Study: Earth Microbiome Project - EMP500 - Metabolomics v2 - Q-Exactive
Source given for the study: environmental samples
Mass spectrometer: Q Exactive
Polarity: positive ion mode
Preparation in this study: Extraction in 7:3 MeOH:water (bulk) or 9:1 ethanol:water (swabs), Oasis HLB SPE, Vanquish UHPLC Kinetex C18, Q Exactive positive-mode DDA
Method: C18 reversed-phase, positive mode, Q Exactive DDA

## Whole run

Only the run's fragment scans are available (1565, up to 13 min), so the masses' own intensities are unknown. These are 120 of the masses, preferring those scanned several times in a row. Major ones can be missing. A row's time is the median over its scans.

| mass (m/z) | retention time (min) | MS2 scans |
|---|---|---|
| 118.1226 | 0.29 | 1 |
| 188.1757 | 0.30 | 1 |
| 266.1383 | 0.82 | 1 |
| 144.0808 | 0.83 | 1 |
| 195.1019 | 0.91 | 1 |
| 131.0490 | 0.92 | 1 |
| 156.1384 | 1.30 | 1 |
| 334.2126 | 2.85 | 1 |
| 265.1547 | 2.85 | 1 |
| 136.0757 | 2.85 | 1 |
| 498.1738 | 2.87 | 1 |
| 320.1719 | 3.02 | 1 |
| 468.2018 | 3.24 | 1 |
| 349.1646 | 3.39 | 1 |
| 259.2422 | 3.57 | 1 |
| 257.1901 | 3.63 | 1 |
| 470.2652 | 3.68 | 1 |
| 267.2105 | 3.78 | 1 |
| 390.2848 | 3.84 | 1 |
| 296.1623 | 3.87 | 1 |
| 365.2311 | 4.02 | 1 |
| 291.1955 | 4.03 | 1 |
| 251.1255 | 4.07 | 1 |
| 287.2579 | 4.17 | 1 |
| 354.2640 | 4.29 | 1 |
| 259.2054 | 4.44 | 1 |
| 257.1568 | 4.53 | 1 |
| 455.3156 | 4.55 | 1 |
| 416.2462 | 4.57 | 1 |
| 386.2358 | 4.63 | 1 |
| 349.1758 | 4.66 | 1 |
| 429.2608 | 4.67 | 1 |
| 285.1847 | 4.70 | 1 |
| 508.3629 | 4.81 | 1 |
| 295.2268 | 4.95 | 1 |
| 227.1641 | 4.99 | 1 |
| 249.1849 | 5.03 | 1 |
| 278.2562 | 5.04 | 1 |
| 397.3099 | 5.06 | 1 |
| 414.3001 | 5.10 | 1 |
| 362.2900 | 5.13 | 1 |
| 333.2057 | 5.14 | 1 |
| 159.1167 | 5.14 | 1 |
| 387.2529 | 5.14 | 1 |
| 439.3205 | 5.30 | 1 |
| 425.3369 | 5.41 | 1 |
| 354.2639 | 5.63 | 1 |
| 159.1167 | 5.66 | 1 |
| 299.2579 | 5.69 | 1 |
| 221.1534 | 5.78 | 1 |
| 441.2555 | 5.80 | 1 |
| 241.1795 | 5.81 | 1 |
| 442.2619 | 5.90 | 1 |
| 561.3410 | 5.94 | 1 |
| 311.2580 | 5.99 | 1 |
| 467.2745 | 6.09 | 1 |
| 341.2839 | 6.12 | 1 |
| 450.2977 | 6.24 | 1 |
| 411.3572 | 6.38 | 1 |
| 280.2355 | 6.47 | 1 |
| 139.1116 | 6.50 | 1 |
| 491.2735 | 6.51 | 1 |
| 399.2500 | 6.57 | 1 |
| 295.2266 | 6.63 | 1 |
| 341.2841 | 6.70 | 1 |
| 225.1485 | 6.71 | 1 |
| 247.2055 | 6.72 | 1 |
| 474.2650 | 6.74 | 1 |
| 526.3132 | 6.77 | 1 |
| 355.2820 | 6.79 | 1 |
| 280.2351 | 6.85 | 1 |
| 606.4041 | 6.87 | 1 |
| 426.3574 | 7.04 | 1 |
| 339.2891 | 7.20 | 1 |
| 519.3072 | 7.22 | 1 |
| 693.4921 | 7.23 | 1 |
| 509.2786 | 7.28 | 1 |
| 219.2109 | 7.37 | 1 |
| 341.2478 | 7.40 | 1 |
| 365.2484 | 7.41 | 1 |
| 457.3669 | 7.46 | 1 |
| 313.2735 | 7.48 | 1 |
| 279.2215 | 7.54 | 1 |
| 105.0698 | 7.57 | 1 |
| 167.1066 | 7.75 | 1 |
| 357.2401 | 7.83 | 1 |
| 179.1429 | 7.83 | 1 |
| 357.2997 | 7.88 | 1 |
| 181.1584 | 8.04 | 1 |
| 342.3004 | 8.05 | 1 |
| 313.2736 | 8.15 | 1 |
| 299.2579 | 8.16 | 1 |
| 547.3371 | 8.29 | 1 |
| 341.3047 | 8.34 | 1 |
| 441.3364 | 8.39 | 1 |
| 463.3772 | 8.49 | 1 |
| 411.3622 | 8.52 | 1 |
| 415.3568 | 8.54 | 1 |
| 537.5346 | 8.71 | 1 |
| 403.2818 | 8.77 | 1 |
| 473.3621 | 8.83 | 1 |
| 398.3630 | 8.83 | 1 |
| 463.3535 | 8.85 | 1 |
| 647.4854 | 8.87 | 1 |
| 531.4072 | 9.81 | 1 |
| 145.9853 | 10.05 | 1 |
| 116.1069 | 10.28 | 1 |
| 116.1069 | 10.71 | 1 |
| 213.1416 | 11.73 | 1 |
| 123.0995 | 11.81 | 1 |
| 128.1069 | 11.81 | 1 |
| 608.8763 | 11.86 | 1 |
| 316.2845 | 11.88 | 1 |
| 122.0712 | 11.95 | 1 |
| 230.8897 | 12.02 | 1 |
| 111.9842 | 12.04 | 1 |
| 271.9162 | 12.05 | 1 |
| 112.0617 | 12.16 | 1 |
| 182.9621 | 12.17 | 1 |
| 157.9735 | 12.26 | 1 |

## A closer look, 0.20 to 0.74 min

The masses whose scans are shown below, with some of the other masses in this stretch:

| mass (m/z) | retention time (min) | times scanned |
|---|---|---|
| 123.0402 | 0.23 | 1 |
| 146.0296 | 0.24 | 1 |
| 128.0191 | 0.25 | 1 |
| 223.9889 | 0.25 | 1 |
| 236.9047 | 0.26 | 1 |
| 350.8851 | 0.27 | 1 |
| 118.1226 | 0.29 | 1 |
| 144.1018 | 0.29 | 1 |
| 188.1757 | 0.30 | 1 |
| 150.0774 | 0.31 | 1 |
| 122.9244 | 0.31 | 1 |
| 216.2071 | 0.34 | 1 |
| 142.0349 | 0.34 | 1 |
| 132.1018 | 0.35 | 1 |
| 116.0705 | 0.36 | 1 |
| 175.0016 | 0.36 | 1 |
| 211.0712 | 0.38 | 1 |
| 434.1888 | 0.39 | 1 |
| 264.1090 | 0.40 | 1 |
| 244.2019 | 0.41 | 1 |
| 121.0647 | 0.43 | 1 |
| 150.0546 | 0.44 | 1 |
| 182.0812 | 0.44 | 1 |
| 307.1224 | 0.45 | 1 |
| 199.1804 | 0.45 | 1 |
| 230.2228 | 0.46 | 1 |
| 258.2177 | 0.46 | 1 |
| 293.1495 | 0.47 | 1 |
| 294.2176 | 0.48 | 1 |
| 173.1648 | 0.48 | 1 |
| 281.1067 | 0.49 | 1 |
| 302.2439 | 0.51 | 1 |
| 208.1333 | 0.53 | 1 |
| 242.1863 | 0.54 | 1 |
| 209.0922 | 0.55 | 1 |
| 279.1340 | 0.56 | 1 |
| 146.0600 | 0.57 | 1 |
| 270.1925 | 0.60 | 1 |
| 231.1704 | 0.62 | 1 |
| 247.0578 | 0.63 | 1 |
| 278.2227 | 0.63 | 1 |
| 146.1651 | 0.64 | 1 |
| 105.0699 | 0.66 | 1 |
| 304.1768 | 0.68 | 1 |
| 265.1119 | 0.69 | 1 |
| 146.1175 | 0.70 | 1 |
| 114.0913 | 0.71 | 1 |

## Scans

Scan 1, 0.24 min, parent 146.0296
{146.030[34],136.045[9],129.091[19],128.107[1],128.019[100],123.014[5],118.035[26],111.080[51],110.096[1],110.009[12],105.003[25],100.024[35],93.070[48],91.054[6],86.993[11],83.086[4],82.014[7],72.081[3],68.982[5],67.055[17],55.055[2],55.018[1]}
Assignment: Probably not a sample metabolite as such: magnesium adduct ion, MgC3H8NO4+. A better scan would help confirm this.

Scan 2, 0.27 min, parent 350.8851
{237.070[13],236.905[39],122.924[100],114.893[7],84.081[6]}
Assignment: Reads as inorganic or metal-containing ion.

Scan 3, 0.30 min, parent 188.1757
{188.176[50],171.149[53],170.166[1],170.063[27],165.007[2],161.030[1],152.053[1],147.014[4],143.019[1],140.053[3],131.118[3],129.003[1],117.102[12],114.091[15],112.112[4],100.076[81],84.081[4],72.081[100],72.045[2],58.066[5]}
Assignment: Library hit: N1-Acetylspermidine; C9H21N3O; [M+H]+; CC(=O)NCCCNCCCCN.
Peak formulas, by exact mass: 58.066 C3H8N+; 72.045 C3H6NO+; 72.081 C4H10N+ (piece *CCCCN); 84.081 C5H10N+; 100.076 C5H10NO+ (piece *CCCNC(C)=O); 112.112 C7H14N+ (loss of C2H8N2O); 114.091 C6H12NO+ (loss of C3H10N2); 117.102 C5H13N2O+ (piece *NCCCNC(C)=O); 131.118 C6H15N2O+ (piece *CNCCCNC(C)=O); 170.166 C9H20N3+ (loss of H2O); 171.149 C9H19N2O+ (loss of NH3); 188.176 precursor

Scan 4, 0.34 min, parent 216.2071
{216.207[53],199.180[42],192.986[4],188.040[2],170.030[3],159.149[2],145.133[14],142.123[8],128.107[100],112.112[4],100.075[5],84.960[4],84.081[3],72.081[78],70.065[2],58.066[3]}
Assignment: Likely formula C11H25N3O ([M+H]+, ion C11H26N3O+). Likely class: Carboximidic acids and derivatives.
Peak formulas, by exact mass: 72.081 C4H10N+; 100.075 C5H10NO+; 112.112 C7H14N+; 128.107 C7H14NO+ (loss of C4H12N2); 142.123 C8H16NO+ (loss of C3H10N2); 145.133 C7H17N2O+ (loss of C4H9N); 199.180 C11H23N2O+ (loss of NH3); 216.207 precursor
Structure candidates for C11H25N3O [M+H]+, most likely first: CCCC(=O)NCCCNCCCCN (in silico), p=11%; N-[3-(4-aminobutylamino)propyl]-2-methylpropanamide, CC(C)C(=O)NCCCNCCCCN (in silico), p=4%; none of these, p=85%

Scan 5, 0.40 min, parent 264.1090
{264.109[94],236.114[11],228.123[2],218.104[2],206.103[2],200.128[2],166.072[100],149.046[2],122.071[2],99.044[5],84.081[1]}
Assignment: Likely formula C11H13N5O3 ([M+H]+, ion C11H14N5O3+).
Peak formulas, by exact mass: 99.044 C5H7O2+; 166.072 C6H8N5O+ (loss of C5H6O2); 236.114 C10H14N5O2+ (loss of CO); 264.109 precursor

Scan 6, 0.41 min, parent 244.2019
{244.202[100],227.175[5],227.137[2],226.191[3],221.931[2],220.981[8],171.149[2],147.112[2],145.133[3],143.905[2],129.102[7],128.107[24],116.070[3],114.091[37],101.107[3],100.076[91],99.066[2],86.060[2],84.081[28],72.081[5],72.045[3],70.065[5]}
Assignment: Likely formula C12H25N3O2 ([M+H]+, ion C12H26N3O2+). Likely class: Carboxylic acids and derivatives.
Peak formulas, by exact mass: 70.065 C4H8N+; 72.081 C4H10N+; 84.081 C5H10N+; 100.076 C5H10NO+; 114.091 C6H12NO+; 128.107 C7H14NO+; 129.102 C6H13N2O+; 227.175 C12H23N2O2+ (loss of NH3); 244.202 precursor
Structure candidates for C12H25N3O2 [M+H]+, most likely first: CCC(=O)NCCCCNCCCNC(C)=O (in silico), p=17%; CCC(=O)NCCCNCCCCNC(C)=O (in silico), p=4%; none of these, p=79%

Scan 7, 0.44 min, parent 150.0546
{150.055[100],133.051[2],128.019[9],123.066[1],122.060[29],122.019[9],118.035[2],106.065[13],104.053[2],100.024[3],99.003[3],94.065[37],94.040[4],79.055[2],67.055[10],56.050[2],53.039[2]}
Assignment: Ion formula C8H8NO2+; adduct and structure open.
Peak formulas, by exact mass: 53.039 C4H5+ (loss of C4H3NO2); 67.055 C5H7+ (loss of C3HNO2); 79.055 C6H7+ (loss of C2HNO2); 94.065 C6H8N+ (loss of C2O2); 106.065 C7H8N+ (loss of CO2); 122.060 C7H8NO+ (loss of CO); 150.055 precursor

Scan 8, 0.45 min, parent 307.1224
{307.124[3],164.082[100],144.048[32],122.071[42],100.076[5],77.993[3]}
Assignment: Likely formula C14H19N4O2S ([M]+, ion C14H19N4O2S+). Likely class: Diazines.
Peak formulas, by exact mass: 100.076 C5H10NO+; 122.071 C6H8N3+; 144.048 C6H10NOS+; 164.082 C8H10N3O+; 307.124 precursor
Structure candidates for C14H19N4O2S [M]+, most likely first: CC(=O)Nc1nc(C)ncc1C[n+]1csc(CCO)c1C (in silico), p=20%; CC(=O)OCCc1sc[n+](Cc2cnc(C)nc2N)c1C, p=9%; CC(=O)Nc1ccc(C[n+]2csc(CCO)c2C)c(N)n1, p=3%; none of these, p=68%

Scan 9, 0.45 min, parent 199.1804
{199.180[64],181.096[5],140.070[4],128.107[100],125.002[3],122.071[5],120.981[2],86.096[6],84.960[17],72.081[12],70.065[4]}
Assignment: Ion formula C11H23N2O+; adduct and structure open.
Peak formulas, by exact mass: 72.081 C4H10N+; 86.096 C5H12N+; 128.107 C7H14NO+ (loss of C4H9N); 199.180 precursor

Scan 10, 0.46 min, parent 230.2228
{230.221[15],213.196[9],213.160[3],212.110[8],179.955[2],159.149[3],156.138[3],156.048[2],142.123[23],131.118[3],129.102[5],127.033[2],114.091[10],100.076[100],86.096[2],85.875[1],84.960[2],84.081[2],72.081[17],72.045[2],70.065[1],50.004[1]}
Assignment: Likely formula C12H27N3O ([M+H]+, ion C12H28N3O+). Likely class: Carboximidic acids and derivatives.
Peak formulas, by exact mass: 72.081 C4H10N+; 100.076 C5H10NO+; 114.091 C6H12NO+; 129.102 C6H13N2O+; 142.123 C8H16NO+ (loss of C4H12N2); 213.196 C12H25N2O+ (loss of NH3); 230.221 precursor
Structure candidates for C12H27N3O [M+H]+, most likely first: CCCCC(=O)NCCCNCCCCN (in silico), p=11%; CC(C)CC(=O)NCCCNCCCCN (in silico), p=5%; none of these, p=84%

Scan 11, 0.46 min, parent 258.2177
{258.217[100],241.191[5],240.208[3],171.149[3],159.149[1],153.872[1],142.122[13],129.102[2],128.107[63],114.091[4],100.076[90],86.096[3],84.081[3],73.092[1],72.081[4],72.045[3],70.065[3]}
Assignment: Likely formula C13H27N3O2 ([M+H]+, ion C13H28N3O2+).
Peak formulas, by exact mass: 72.081 C4H10N+; 100.076 C5H10NO+; 114.091 C6H12NO+; 128.107 C7H14NO+; 142.122 C8H16NO+; 241.191 C13H25N2O2+ (loss of NH3); 258.217 precursor
Structure candidates for C13H27N3O2 [M+H]+, most likely first: CCCC(=O)NCCCCNCCCNC(C)=O (in silico), p=12%; CCCC(=O)NCCCNCCCCNC(C)=O (in silico), p=7%; none of these, p=81%

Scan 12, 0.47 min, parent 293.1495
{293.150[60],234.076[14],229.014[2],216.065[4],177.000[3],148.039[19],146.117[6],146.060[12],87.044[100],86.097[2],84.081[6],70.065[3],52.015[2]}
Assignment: Likely formula C15H21N2O4 ([M]+, ion C15H21N2O4+).
Peak formulas, by exact mass: 84.081 C5H10N+; 87.044 C4H7O2+; 146.060 C9H8NO+; 146.117 C7H16NO2+; 148.039 C8H6NO2+; 234.076 C12H12NO4+ (loss of C3H9N); 293.150 precursor
Structure candidates for C15H21N2O4 [M]+, most likely first: C[N+](C)(C)CCOC(=O)CC1(O)C(=O)Nc2ccccc21 (in silico), p=23%; none of these, p=77%

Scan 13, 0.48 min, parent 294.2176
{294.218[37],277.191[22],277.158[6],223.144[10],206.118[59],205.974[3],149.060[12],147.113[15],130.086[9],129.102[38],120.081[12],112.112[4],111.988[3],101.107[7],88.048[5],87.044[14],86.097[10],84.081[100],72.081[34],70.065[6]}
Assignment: Ion formula C16H28N3O2+; adduct and structure open.
Peak formulas, by exact mass: 70.065 C4H8N+; 72.081 C4H10N+; 84.081 C5H10N+; 86.097 C5H12N+; 87.044 C4H7O2+; 101.107 C5H13N2+; 120.081 C8H10N+; 129.102 C6H13N2O+; 130.086 C6H12NO2+; 149.060 C9H9O2+; 206.118 C12H16NO2+ (loss of C4H12N2); 223.144 C12H19N2O2+ (loss of C4H9N); 277.191 C16H25N2O2+ (loss of NH3); 294.218 precursor

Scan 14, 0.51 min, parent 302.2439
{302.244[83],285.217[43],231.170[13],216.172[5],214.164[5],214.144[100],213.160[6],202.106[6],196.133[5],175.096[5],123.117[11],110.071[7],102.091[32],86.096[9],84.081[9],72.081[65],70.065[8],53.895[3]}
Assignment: Likely formula C15H31N3O3 ([M+H]+, ion C15H32N3O3+).
Peak formulas, by exact mass: 70.065 C4H8N+; 72.081 C4H10N+; 84.081 C5H10N+; 86.096 C5H12N+; 102.091 C5H12NO+; 110.071 C5H8N3+; 123.117 C9H15+; 213.160 C11H21N2O2+ (loss of C4H11NO); 214.144 C11H20NO3+ (loss of C4H12N2); 231.170 C11H23N2O3+ (loss of C4H9N); 285.217 C15H29N2O3+ (loss of NH3); 302.244 precursor
Structure candidates for C15H31N3O3 [M+H]+, most likely first: NCCCCNCCCNC(=O)CCCCCCC(=O)O (in silico), p=17%; NCCCNCCCCNC(=O)CCCCCCC(=O)O (in silico), p=3%; none of these, p=80%

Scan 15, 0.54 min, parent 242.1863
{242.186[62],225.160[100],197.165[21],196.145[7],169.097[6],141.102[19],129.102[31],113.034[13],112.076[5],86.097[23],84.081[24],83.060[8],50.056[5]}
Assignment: Likely formula C12H23N3O2 ([M+H]+, ion C12H24N3O2+).
Peak formulas, by exact mass: 83.060 C4H7N2+; 84.081 C5H10N+; 86.097 C5H12N+; 112.076 C6H10NO+; 113.034 C4H5N2O2+; 129.102 C6H13N2O+; 141.102 C7H13N2O+; 169.097 C8H13N2O2+ (loss of C4H11N); 196.145 C10H18N3O+ (loss of C2H6O); 197.165 C11H21N2O+ (loss of CH3NO); 225.160 C12H21N2O2+ (loss of NH3); 242.186 precursor
Structure candidates for C12H23N3O2 [M+H]+, most likely first: 3-(4-aminobutyl)-6-(2-methylpropyl)piperazine-2,5-dione, CC(C)CC1NC(=O)C(CCCCN)NC1=O, p=40%; 3-(4-aminobutyl)-6-[(2S)-butan-2-yl]piperazine-2,5-dione, CCC(C)C1NC(=O)C(CCCCN)NC1=O (in silico), p=10%; none of these, p=50%

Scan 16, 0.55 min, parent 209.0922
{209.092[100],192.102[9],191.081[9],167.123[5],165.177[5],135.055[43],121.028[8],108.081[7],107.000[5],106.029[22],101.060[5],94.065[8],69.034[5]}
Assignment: Likely formula C10H12N2O3 ([M+H]+, ion C10H13N2O3+).
Peak formulas, by exact mass: 69.034 C4H5O+; 94.065 C6H8N+; 101.060 C5H9O2+; 106.029 C6H4NO+; 108.081 C7H10N+; 121.028 C7H5O2+ (loss of C3H8N2O); 135.055 C7H7N2O+ (loss of C3H6O2); 191.081 C10H11N2O2+ (loss of H2O); 209.092 precursor

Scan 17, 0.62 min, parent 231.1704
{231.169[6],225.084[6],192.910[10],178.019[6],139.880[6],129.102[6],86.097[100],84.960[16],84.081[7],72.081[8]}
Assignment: Likely formula C11H22N2O3 ([M+H]+, ion C11H23N2O3+). Likely class: Carboxylic acids and derivatives.
Peak formulas, by exact mass: 72.081 C4H10N+; 84.081 C5H10N+; 86.097 C5H12N+; 129.102 C6H13N2O+; 231.169 precursor

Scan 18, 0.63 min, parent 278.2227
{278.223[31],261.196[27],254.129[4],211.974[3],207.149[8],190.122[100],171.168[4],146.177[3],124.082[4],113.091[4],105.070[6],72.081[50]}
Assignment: Likely formula C16H27N3O ([M+H]+, ion C16H28N3O+).
Peak formulas, by exact mass: 72.081 C4H10N+; 105.070 C8H9+; 190.122 C12H16NO+ (loss of C4H12N2); 207.149 C12H19N2O+ (loss of C4H9N); 261.196 C16H25N2O+ (loss of NH3); 278.223 precursor
Structure candidates for C16H27N3O [M+H]+, most likely first: NCCCCNCCCNC(=O)CCc1ccccc1 (in silico), p=14%; CCc1ccc(C(=O)NCCCNCCCCN)cc1 (in silico), p=5%; NCCCNCCCCNC(=O)CCc1ccccc1 (in silico), p=3%; none of these, p=78%

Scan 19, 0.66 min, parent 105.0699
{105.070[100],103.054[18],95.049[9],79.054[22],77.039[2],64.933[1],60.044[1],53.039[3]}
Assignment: Ion formula C8H9+; adduct and structure open.

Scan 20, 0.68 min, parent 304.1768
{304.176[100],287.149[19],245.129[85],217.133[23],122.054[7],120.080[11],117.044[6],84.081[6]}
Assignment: [M+H]+ of C15H21N5O2; probably N=C(N)NCCCC1NC(=O)C(Cc2ccccc2)NC1=O or a near isomer. Likely class: Carboxylic acids and derivatives.
Peak formulas, by exact mass: 84.081 C5H10N+; 117.044 C7H5N2+; 120.080 C8H10N+; 217.133 C13H17N2O+ (loss of C2H5N3O); 245.129 C14H17N2O2+ (loss of CH5N3); 304.176 precursor

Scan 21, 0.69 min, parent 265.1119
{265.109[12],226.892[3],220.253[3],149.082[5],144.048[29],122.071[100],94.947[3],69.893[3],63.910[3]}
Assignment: Ion formula C12H17N4OS+; adduct and structure open. Likely class: Diazines. A better scan would help confirm this.
Peak formulas, by exact mass: 122.071 C6H8N3+; 144.048 C6H10NOS+; 149.082 C7H9N4+; 265.109 precursor

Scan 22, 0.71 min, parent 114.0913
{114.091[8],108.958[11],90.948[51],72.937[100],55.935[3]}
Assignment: Ion formula probably C6H12NO+. Some main peaks are unassigned, so the spectrum may be mixed.

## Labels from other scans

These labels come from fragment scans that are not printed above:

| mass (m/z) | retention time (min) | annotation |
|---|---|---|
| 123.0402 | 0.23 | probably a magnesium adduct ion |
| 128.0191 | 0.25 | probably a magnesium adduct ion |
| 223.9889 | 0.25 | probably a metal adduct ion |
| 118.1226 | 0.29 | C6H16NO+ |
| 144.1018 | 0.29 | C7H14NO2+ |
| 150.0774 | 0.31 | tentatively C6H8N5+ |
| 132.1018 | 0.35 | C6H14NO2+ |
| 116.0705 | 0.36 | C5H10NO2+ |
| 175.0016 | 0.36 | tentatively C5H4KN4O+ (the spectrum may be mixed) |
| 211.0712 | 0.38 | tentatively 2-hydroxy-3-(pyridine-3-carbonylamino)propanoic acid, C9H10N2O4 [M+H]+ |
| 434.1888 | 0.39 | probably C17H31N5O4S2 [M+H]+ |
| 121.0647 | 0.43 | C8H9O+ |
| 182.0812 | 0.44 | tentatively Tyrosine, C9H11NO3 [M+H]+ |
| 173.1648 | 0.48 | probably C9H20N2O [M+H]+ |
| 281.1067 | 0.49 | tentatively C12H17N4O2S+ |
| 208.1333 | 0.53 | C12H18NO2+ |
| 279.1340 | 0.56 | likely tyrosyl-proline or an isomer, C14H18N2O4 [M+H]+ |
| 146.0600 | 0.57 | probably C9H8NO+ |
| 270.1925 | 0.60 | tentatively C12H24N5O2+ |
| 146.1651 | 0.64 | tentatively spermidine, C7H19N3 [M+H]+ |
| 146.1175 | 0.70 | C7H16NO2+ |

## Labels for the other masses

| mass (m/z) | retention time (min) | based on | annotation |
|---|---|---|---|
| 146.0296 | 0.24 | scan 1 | probably a magnesium adduct ion |
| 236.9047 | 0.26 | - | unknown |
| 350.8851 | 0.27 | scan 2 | probably an inorganic or metal-containing ion |
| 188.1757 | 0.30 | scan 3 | putatively N1-Acetylspermidine, C9H21N3O [M+H]+ |
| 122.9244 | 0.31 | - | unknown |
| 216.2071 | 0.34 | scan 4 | probably C11H25N3O [M+H]+ |
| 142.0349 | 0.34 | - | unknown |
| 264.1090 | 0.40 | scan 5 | probably C11H13N5O3 [M+H]+ |
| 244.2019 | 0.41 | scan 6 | probably C12H25N3O2 [M+H]+ |
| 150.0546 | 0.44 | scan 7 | C8H8NO2+ |
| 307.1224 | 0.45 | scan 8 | probably C14H19N4O2S [M]+ |
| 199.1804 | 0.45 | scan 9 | C11H23N2O+ |
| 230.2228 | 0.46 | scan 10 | probably C12H27N3O [M+H]+ |
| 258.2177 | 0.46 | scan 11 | probably C13H27N3O2 [M+H]+ |
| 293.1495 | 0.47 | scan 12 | probably C15H21N2O4 [M]+ |
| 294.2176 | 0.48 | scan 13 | C16H28N3O2+ |
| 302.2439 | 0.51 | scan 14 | probably C15H31N3O3 [M+H]+ |
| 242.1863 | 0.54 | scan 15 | probably C12H23N3O2 [M+H]+ |
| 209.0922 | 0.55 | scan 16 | probably C10H12N2O3 [M+H]+ |
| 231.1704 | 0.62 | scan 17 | probably C11H22N2O3 [M+H]+ |
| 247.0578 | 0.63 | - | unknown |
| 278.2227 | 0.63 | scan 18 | probably C16H27N3O [M+H]+ |
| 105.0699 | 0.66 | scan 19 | probably C8H9+ |
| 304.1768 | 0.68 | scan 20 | likely N=C(N)NCCCC1NC(=O)C(Cc2ccccc2)NC1=O or an isomer, C15H21N5O2 [M+H]+ |
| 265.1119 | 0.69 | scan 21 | probably C12H17N4OS+ |
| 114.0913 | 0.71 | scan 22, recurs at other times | tentatively C6H12NO+ (the spectrum may be mixed) (perhaps background, or a peak's tail) |